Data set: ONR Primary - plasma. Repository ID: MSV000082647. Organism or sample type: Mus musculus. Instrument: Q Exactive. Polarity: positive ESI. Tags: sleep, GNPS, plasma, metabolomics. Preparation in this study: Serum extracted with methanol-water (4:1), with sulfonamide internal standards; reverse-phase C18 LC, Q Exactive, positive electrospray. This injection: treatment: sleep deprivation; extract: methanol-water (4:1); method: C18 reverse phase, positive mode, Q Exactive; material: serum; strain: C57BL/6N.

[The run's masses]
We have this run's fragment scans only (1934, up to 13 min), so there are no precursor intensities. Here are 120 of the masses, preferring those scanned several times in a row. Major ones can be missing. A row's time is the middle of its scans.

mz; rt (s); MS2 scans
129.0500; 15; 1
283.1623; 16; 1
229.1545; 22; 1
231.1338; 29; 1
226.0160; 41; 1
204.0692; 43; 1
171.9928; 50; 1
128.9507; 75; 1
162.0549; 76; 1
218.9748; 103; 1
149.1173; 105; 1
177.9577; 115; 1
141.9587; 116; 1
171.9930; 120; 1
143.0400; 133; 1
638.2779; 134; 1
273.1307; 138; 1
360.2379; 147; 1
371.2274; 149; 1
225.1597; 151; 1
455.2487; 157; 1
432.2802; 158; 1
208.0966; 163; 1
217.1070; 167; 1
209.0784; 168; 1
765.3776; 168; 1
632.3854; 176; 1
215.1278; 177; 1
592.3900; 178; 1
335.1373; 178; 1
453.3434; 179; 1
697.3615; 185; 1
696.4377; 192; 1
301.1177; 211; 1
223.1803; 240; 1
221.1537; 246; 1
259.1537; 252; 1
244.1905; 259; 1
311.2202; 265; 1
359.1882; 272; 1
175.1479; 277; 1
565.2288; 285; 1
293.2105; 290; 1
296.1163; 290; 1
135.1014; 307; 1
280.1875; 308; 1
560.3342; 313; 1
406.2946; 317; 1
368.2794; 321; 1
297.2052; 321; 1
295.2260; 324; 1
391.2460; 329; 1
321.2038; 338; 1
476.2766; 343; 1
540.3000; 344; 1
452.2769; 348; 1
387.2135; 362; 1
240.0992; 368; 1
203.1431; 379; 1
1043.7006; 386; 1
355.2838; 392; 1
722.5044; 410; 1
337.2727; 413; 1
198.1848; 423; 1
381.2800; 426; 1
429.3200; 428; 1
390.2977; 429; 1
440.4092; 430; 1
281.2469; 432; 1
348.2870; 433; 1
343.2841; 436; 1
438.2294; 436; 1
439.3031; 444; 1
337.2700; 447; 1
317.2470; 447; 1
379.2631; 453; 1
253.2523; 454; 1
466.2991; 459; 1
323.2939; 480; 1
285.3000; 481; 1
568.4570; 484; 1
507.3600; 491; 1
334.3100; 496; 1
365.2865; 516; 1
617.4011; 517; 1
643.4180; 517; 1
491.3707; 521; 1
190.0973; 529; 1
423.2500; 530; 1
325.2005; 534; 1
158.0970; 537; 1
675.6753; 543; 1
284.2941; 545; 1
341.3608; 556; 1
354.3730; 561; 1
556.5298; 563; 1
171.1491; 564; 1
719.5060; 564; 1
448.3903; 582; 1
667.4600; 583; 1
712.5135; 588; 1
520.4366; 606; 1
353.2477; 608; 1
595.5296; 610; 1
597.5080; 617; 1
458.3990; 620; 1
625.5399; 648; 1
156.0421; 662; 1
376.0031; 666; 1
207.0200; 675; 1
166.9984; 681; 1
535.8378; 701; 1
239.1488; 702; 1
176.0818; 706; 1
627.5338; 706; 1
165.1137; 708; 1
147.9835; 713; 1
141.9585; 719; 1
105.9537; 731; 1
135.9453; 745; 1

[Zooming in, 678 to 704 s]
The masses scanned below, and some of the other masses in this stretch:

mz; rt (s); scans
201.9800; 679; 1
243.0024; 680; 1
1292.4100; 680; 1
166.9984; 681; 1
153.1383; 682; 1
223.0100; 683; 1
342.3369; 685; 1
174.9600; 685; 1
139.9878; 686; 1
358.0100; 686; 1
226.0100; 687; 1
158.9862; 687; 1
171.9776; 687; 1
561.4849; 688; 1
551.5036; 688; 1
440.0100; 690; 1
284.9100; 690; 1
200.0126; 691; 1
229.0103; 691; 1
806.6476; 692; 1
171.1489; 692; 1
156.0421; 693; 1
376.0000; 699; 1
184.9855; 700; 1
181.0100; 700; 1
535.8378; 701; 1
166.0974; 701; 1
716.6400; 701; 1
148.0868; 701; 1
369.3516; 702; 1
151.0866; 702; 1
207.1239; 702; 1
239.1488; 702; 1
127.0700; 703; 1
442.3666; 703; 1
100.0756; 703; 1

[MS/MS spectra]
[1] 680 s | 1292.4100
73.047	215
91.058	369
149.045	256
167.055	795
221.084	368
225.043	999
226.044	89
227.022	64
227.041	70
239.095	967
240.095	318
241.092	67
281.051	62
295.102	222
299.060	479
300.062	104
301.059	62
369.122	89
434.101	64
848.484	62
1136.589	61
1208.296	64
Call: Reads as siloxane background ion.

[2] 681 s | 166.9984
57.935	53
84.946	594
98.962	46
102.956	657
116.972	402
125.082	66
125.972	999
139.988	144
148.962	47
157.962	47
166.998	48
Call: Reads as inorganic or metal-containing ion.

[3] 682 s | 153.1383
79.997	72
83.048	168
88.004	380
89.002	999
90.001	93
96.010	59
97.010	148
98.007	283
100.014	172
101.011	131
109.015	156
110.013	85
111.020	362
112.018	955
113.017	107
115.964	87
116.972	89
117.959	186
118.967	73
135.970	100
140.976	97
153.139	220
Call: Best ion formula, uncertain: C9H17N2+. This ion alone may not settle the call. Much of the strong signal is not assigned to this ion.

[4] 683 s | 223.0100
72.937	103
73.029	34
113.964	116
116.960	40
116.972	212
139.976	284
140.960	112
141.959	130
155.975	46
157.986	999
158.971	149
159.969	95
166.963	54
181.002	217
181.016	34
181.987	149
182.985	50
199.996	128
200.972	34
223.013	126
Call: Reads as inorganic or metal-containing ion.

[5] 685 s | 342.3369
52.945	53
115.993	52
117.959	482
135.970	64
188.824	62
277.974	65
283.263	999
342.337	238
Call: Best ion formula, uncertain: C21H44NO2+.
Assigned peaks:
- m/z 283.263 C18H35O2+ (C3H9N lost)
- m/z 342.337 C21H44NO2+ (precursor)

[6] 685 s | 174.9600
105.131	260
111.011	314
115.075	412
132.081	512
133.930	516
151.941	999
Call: Reads as inorganic or metal-containing ion. This scan alone may not settle the call.

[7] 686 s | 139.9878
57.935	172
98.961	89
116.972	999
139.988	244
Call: Reads as inorganic or metal-containing ion.

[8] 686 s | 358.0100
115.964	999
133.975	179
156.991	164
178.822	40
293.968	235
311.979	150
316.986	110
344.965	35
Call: Reads as inorganic or metal-containing ion.

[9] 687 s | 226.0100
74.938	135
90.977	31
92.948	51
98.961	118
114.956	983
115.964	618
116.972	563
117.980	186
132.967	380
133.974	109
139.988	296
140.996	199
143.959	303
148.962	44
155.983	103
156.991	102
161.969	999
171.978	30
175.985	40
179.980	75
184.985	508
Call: Reads as inorganic or metal-containing ion.

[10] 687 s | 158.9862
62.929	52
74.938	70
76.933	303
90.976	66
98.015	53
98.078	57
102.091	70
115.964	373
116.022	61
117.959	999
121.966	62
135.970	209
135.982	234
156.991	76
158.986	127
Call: Reads as inorganic or metal-containing ion.

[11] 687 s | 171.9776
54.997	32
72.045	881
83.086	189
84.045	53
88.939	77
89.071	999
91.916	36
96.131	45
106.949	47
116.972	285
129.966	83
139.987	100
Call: No annotation.

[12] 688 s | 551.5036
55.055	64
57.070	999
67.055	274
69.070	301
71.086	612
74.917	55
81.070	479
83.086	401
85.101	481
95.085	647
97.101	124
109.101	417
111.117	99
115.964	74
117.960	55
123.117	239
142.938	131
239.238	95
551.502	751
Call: The ion is C35H67O4+. Likely class: Glycerolipids.
Assigned peaks:
- m/z 55.055 C4H7+
- m/z 57.070 C4H9+
- m/z 67.055 C5H7+
- m/z 69.070 C5H9+
- m/z 71.086 C5H11+
- m/z 81.070 C6H9+
- m/z 83.086 C6H11+
- m/z 85.101 C6H13+
- m/z 95.085 C7H11+
- m/z 97.101 C7H13+
- m/z 109.101 C8H13+
- m/z 111.117 C8H15+
- m/z 123.117 C9H15+
- m/z 239.238 C16H31O+
- m/z 551.502 C35H67O4+ (precursor)

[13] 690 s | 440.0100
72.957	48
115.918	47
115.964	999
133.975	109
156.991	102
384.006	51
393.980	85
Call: Reads as inorganic or metal-containing ion.

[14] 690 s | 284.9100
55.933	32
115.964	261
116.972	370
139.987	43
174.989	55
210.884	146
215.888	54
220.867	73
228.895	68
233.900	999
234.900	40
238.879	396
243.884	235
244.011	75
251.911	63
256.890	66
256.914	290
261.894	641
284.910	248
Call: Reads as inorganic or metal-containing ion.

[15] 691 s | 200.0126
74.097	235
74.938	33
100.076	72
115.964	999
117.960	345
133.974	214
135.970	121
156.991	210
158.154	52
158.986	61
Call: Reads as inorganic or metal-containing ion.

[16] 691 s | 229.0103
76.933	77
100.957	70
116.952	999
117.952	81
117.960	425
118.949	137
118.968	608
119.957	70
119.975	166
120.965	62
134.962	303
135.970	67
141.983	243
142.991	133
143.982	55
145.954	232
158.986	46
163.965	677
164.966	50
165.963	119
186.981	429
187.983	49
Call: Reads as inorganic or metal-containing ion.

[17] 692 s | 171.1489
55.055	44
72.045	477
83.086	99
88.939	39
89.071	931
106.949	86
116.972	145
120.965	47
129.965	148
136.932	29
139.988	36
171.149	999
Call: [M+H]+ of C9H18N2O; best candidate, uncertain: 3-Cyclohexyl-1,1-dimethylurea, CN(C)C(=O)NC1CCCCC1.
Assigned peaks:
- m/z 55.055 C4H7+ (C5H12N2O lost)
- m/z 72.045 C3H6NO+ (C6H13N lost)
- m/z 83.086 C6H11+ (C3H8N2O lost)
- m/z 89.071 C3H9N2O+ (C6H10 lost)
- m/z 171.149 C9H19N2O+ (precursor)
Possible structures for C9H18N2O [M+H]+ (probability):
- 3-Cyclohexyl-1,1-dimethylurea, CN(C)C(=O)NC1CCCCC1 (0.52)
- not listed (0.48)

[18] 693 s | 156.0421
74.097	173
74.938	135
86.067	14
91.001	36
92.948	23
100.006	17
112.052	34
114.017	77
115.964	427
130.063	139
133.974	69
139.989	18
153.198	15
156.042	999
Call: Reads as inorganic or metal-containing ion. This scan alone may not settle the call.

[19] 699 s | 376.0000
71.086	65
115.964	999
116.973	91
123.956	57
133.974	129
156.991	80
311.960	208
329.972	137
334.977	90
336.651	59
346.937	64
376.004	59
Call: Reads as inorganic or metal-containing ion.

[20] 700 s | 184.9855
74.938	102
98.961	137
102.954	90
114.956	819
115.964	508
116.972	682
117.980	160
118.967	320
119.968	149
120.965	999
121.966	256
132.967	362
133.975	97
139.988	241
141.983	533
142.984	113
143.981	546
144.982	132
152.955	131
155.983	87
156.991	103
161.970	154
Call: Reads as inorganic or metal-containing ion.

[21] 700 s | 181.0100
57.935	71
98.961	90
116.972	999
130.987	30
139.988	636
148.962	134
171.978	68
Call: Reads as inorganic or metal-containing ion.

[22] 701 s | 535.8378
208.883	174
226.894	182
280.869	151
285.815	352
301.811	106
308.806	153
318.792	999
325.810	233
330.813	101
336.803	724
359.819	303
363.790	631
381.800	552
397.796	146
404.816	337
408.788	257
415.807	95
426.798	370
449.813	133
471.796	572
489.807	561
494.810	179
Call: Reads as inorganic or metal-containing ion.

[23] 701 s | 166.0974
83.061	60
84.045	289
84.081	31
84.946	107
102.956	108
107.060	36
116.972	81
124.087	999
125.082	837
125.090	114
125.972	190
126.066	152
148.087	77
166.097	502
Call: Likely formula C8H11N3O ([M+H]+, ion C8H12N3O+).
Assigned peaks:
- m/z 83.061 C4H7N2+ (C4H5NO lost)
- m/z 84.045 C4H6NO+ (C4H6N2 lost)
- m/z 124.087 C6H10N3+ (C2H2O lost)
- m/z 126.066 C5H8N3O+ (C3H4 lost)
- m/z 148.087 C8H10N3+ (H2O lost)
- m/z 166.097 C8H12N3O+ (precursor)
Possible structures for C8H11N3O [M+H]+ (probability):
- 1-(4,6-dimethyl-1,3,5-triazin-2-yl)propan-2-one, CC(=O)Cc1nc(C)nc(C)n1 (0.06)
- N-(4,6-dimethylpyrimidin-2-yl)acetamide, CC(=O)Nc1nc(C)cc(C)n1 (0.04)
- not listed (0.90)

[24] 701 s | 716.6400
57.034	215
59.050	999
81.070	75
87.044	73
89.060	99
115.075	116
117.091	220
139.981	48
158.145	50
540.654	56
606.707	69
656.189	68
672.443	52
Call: Formula candidates: C42H86NO7+ 0.90. Assuming C42H86NO7+: fragment formulas: 117.091 C6H13O2+, 115.075 C6H11O2+, 87.044 C4H7O2+, 81.070 C6H9+, 59.050 C3H7O+, 57.034 C3H5O+.

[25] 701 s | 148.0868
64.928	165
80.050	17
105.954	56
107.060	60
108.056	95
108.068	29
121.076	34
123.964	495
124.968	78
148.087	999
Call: Likely formula C8H9N3 ([M+H]+, ion C8H10N3+).

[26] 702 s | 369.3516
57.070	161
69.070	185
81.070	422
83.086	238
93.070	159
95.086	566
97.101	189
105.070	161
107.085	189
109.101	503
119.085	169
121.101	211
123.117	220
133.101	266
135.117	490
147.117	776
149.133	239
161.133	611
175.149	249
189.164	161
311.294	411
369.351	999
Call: The ion is C27H45+. Likely class: Steroids and steroid derivatives.
Assigned peaks:
- m/z 57.070 C4H9+
- m/z 69.070 C5H9+
- m/z 81.070 C6H9+
- m/z 83.086 C6H11+
- m/z 93.070 C7H9+
- m/z 95.086 C7H11+
- m/z 97.101 C7H13+
- m/z 105.070 C8H9+
- m/z 107.085 C8H11+
- m/z 109.101 C8H13+
- m/z 119.085 C9H11+
- m/z 121.101 C9H13+
- m/z 123.117 C9H15+
- m/z 133.101 C10H13+
- m/z 135.117 C10H15+
- m/z 147.117 C11H15+
- m/z 149.133 C11H17+
- m/z 161.133 C12H17+
- m/z 175.149 C13H19+ (C14H26 lost)
- m/z 189.164 C14H21+ (C13H24 lost)
- m/z 369.351 C27H45+ (precursor)

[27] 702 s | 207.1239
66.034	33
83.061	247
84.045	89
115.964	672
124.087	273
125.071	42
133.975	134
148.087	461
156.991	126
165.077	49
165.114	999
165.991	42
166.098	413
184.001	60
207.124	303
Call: The ion is C10H15N4O+.
Assigned peaks:
- m/z 83.061 C4H7N2+ (C6H8N2O lost)
- m/z 84.045 C4H6NO+ (C6H9N3 lost)
- m/z 124.087 C6H10N3+ (C4H5NO lost)
- m/z 125.071 C6H9N2O+ (C4H6N2 lost)
- m/z 148.087 C8H10N3+ (C2H5NO lost)
- m/z 165.077 C7H9N4O+ (C3H6 lost)
- m/z 165.114 C8H13N4+ (C2H2O lost)
- m/z 166.098 C8H12N3O+ (C2H3N lost)
- m/z 207.124 C10H15N4O+ (precursor)

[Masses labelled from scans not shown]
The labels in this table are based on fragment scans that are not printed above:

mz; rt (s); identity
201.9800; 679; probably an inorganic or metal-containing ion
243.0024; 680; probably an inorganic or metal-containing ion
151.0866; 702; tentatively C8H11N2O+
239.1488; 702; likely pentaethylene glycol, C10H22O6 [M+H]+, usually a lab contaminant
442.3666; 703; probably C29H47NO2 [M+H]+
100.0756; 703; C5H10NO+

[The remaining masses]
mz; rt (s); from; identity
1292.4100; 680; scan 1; probably a siloxane background ion
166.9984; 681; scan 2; probably an inorganic or metal-containing ion
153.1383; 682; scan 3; tentatively C9H17N2+ (the spectrum may be mixed)
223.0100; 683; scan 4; probably an inorganic or metal-containing ion
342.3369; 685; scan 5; tentatively C21H44NO2+
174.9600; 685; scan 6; probably an inorganic or metal-containing ion
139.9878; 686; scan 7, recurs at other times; probably an inorganic or metal-containing ion (perhaps background, or a peak's tail)
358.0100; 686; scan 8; probably an inorganic or metal-containing ion
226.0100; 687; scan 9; probably an inorganic or metal-containing ion
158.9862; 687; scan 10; probably an inorganic or metal-containing ion
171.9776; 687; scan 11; no label
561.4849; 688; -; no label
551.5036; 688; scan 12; C35H67O4+
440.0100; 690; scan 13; probably an inorganic or metal-containing ion
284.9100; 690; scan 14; probably an inorganic or metal-containing ion
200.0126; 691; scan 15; probably an inorganic or metal-containing ion
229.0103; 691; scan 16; probably an inorganic or metal-containing ion
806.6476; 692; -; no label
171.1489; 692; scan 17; tentatively 3-Cyclohexyl-1,1-dimethylurea, C9H18N2O [M+H]+
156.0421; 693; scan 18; probably an inorganic or metal-containing ion
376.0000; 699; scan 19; probably an inorganic or metal-containing ion
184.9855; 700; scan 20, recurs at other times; probably an inorganic or metal-containing ion (perhaps background, or a peak's tail)
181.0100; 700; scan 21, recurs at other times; probably an inorganic or metal-containing ion (perhaps background, or a peak's tail)
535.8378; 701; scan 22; probably an inorganic or metal-containing ion
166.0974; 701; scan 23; probably C8H11N3O [M+H]+
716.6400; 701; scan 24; no label
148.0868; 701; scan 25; probably C8H9N3 [M+H]+
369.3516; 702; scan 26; C27H45+
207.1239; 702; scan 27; C10H15N4O+
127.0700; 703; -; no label